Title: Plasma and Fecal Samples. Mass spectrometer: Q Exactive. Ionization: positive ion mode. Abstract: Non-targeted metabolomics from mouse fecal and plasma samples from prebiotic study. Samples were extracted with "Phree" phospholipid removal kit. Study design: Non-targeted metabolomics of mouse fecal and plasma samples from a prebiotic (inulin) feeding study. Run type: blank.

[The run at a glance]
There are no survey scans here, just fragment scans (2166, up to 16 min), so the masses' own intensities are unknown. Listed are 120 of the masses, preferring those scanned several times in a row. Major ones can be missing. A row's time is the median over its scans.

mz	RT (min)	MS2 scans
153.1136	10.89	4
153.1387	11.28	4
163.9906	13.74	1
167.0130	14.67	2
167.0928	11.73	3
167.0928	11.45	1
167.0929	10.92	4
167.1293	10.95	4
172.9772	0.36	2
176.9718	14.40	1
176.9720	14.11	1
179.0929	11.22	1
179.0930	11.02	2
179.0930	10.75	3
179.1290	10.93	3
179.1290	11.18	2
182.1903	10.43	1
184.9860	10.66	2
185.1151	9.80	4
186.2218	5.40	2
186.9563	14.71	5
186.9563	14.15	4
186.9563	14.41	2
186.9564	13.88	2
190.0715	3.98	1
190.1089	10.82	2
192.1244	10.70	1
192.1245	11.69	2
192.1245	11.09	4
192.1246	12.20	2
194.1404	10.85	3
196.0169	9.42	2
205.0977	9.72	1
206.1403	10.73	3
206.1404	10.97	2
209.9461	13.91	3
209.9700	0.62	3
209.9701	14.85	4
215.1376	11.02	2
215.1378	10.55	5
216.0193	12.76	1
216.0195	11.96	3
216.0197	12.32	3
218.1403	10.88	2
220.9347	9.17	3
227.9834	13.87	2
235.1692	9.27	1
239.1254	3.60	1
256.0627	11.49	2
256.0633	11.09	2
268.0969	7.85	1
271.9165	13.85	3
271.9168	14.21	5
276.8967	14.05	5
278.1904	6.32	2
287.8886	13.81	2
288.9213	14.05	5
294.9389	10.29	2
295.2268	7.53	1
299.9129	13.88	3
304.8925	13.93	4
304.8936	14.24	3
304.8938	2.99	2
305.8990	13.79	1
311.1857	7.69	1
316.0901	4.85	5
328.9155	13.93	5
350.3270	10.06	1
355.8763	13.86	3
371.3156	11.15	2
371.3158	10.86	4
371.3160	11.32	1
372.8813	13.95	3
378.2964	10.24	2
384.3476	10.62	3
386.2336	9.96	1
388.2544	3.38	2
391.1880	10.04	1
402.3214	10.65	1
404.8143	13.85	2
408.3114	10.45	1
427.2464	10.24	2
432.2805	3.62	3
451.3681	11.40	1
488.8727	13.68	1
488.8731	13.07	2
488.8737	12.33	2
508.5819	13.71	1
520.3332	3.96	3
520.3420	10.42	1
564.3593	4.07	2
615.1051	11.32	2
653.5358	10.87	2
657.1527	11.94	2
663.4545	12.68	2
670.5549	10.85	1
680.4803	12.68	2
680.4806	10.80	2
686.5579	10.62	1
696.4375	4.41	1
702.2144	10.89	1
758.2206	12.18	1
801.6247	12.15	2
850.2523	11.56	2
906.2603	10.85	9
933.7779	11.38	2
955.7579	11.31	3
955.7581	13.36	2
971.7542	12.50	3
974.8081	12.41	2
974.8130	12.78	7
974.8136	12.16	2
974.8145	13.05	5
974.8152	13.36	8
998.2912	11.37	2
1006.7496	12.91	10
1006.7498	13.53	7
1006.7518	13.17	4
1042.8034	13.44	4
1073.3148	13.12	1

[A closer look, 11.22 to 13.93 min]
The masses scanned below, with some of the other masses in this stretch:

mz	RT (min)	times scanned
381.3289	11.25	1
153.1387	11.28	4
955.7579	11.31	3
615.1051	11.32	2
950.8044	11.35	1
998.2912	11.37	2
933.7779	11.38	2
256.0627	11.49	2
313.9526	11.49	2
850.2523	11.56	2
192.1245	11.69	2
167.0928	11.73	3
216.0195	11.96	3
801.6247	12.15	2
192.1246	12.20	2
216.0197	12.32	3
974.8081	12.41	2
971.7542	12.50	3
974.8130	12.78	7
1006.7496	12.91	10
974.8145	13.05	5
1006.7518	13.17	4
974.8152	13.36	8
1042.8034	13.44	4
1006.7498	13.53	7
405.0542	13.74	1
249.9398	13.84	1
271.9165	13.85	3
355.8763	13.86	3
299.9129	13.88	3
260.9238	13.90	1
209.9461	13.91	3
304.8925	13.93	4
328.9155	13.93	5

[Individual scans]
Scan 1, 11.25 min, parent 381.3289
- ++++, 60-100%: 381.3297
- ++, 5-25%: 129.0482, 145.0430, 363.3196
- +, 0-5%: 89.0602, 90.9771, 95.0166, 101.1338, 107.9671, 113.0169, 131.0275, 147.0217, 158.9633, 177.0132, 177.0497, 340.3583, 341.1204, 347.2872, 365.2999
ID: Mass differences fit H2O to 363.3196.

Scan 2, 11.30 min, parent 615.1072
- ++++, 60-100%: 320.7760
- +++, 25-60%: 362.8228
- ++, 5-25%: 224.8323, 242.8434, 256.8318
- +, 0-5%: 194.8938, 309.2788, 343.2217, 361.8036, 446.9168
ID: Likely inorganic or metal-containing ion. Confidence 0.80.

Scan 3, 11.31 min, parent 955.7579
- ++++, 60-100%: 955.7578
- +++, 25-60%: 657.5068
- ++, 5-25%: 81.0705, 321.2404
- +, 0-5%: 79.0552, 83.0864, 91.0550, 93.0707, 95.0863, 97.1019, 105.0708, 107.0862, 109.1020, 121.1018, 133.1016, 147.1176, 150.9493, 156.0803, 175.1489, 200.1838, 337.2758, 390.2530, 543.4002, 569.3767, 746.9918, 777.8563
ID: Best ion formula, uncertain: C57H104NaO9+.
Assigned peaks:
  79.0552 = C6H7+
  81.0705 = C6H9+
  83.0864 = C6H11+
  95.0863 = C7H11+
  97.1019 = C7H13+
  107.0862 = C8H11+
  109.1020 = C8H13+
  321.2404 = C18H34NaO3+
  337.2758 = C21H37O3+
  657.5068 = C39H70NaO6+
  955.7578 = C57H104NaO9+ precursor

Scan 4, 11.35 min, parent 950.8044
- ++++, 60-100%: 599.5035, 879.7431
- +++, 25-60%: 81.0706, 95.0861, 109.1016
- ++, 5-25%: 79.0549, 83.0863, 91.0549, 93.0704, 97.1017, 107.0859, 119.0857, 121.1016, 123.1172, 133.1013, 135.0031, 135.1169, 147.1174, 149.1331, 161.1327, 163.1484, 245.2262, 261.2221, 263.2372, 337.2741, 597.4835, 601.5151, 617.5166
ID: Best ion formula, uncertain: C57H108NO9+. Confidence 0.75.
Assigned peaks:
  79.0549 = C6H7+
  81.0706 = C6H9+
  83.0863 = C6H11+
  91.0549 = C7H7+
  93.0704 = C7H9+
  95.0861 = C7H11+
  97.1017 = C7H13+
  107.0859 = C8H11+
  109.1016 = C8H13+
  119.0857 = C9H11+
  121.1016 = C9H13+
  123.1172 = C9H15+
  133.1013 = C10H13+
  135.1169 = C10H15+
  147.1174 = C11H15+
  149.1331 = C11H17+
  161.1327 = C12H17+
  163.1484 = C12H19+
  245.2262 = C18H29+
  261.2221 = C18H29O+
  263.2372 = C18H31O+
  337.2741 = C21H37O3+
  617.5166 = C39H69O5+
  879.7431 = C57H99O6+

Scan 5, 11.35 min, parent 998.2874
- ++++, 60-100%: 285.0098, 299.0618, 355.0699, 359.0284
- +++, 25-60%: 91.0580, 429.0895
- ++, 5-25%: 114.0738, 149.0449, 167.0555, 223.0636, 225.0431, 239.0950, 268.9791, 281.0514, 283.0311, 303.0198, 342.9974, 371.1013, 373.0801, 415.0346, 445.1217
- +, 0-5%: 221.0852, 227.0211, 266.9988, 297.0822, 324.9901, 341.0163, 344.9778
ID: Likely siloxane background ion. Confidence 0.95.

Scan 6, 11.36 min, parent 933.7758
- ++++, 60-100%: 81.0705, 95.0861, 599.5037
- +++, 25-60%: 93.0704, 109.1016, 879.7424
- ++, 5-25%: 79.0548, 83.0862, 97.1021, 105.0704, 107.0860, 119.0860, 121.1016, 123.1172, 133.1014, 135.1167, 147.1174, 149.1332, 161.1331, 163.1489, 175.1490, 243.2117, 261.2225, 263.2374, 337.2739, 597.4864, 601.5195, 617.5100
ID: Best ion formula, uncertain: C57H105O9+. Confidence 0.69.
Assigned peaks:
  79.0548 = C6H7+
  81.0705 = C6H9+
  83.0862 = C6H11+
  93.0704 = C7H9+
  95.0861 = C7H11+
  97.1021 = C7H13+
  105.0704 = C8H9+
  107.0860 = C8H11+
  109.1016 = C8H13+
  119.0860 = C9H11+
  121.1016 = C9H13+
  123.1172 = C9H15+
  133.1014 = C10H13+
  135.1167 = C10H15+
  147.1174 = C11H15+
  149.1332 = C11H17+
  161.1331 = C12H17+
  163.1489 = C12H19+
  175.1490 = C13H19+
  243.2117 = C18H27+
  261.2225 = C18H29O+
  263.2374 = C18H31O+
  337.2739 = C21H37O3+
  599.5037 = C39H67O4+
  601.5195 = C39H69O4+

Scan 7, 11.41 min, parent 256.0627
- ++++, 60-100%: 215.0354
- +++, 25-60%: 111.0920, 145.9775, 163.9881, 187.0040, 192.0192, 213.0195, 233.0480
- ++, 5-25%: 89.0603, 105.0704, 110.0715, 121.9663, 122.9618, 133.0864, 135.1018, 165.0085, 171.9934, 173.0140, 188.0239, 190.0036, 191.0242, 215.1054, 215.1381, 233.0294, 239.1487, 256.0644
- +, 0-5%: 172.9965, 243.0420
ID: Reads as iron adduct ion (FeC8H16N4O2+). Confidence 0.85.

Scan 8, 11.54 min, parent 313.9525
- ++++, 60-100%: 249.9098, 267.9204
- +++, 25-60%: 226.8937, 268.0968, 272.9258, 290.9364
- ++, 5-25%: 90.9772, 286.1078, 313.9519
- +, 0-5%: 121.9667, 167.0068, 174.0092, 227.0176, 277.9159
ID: Likely inorganic or metal-containing ion. Confidence 0.80.

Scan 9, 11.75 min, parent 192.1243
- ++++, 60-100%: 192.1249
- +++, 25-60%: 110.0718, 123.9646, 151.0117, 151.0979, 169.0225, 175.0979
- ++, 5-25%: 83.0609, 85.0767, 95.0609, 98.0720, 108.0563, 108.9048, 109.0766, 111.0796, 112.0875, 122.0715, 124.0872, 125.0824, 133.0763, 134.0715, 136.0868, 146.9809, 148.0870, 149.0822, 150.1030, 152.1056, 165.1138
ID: Composition C9H14N5+; not identified further. Confidence 0.99.
Assigned peaks:
  83.0609 = C4H7N2+
  85.0767 = C4H9N2+
  95.0609 = C5H7N2+ (C4H7N3 lost)
  98.0720 = C4H8N3+ (C5H6N2 lost)
  108.0563 = C5H6N3+ (C4H8N2 lost)
  109.0766 = C6H9N2+ (C3H5N3 lost)
  110.0718 = C5H8N3+ (C4H6N2 lost)
  112.0875 = C5H10N3+ (C4H4N2 lost)
  122.0715 = C6H8N3+ (C3H6N2 lost)
  124.0872 = C6H10N3+ (C3H4N2 lost)
  125.0824 = C5H9N4+ (C4H5N lost)
  133.0763 = C8H9N2+ (CH5N3 lost)
  134.0715 = C7H8N3+ (C2H6N2 lost)
  136.0868 = C7H10N3+ (C2H4N2 lost)
  148.0870 = C8H10N3+ (CH4N2 lost)
  149.0822 = C7H9N4+ (C2H5N lost)
  150.1030 = C8H12N3+ (CH2N2 lost)
  151.0979 = C7H11N4+ (C2H3N lost)
  152.1056 = C7H12N4+•
  165.1138 = C8H13N4+ (HCN lost)
  175.0979 = C9H11N4+ (NH3 lost)
  192.1249 = C9H14N5+ precursor

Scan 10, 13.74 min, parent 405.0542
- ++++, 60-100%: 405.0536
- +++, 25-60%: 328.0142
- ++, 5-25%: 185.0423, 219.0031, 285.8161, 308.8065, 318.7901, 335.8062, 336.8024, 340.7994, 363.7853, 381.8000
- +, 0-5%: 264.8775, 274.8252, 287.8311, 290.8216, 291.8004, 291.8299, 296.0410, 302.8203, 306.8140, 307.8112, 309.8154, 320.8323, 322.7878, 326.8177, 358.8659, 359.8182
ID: Likely inorganic or metal-containing ion. Confidence 0.80.

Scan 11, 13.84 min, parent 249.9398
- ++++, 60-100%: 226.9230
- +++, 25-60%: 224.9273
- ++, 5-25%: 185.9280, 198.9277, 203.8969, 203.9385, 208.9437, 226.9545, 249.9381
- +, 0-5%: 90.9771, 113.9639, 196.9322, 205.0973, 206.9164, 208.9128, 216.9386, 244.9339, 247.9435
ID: Likely inorganic or metal-containing ion. Confidence 0.80.

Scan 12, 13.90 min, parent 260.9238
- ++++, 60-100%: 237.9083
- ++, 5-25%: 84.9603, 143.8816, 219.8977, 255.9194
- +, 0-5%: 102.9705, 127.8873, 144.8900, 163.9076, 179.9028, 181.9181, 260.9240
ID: Likely inorganic or metal-containing ion. Confidence 0.80.

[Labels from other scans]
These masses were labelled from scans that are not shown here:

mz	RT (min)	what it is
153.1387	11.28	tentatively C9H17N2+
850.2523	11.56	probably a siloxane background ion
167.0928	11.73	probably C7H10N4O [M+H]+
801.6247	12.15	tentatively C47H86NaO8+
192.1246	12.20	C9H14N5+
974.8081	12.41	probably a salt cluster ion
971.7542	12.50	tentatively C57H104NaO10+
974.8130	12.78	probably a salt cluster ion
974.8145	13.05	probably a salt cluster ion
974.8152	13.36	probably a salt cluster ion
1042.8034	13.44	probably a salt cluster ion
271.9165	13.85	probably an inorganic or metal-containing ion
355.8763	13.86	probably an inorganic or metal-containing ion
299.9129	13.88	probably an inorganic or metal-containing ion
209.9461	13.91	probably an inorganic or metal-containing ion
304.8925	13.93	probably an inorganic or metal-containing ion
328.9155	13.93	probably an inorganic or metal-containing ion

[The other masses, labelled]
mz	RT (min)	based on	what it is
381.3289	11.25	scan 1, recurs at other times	unknown (perhaps background, or a peak's tail)
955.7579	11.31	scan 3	tentatively C57H104NaO9+
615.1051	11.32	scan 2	probably an inorganic or metal-containing ion
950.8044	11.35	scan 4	tentatively C57H108NO9+
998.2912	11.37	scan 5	probably a siloxane background ion
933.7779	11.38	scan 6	tentatively C57H105O9+
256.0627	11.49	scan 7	probably an iron adduct ion
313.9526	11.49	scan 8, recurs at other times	probably an inorganic or metal-containing ion (perhaps background, or a peak's tail)
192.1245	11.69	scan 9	C9H14N5+
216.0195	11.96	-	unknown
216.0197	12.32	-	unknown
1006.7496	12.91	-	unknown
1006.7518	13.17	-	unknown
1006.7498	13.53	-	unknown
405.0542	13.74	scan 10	probably an inorganic or metal-containing ion
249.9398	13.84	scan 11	probably an inorganic or metal-containing ion
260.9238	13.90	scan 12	probably an inorganic or metal-containing ion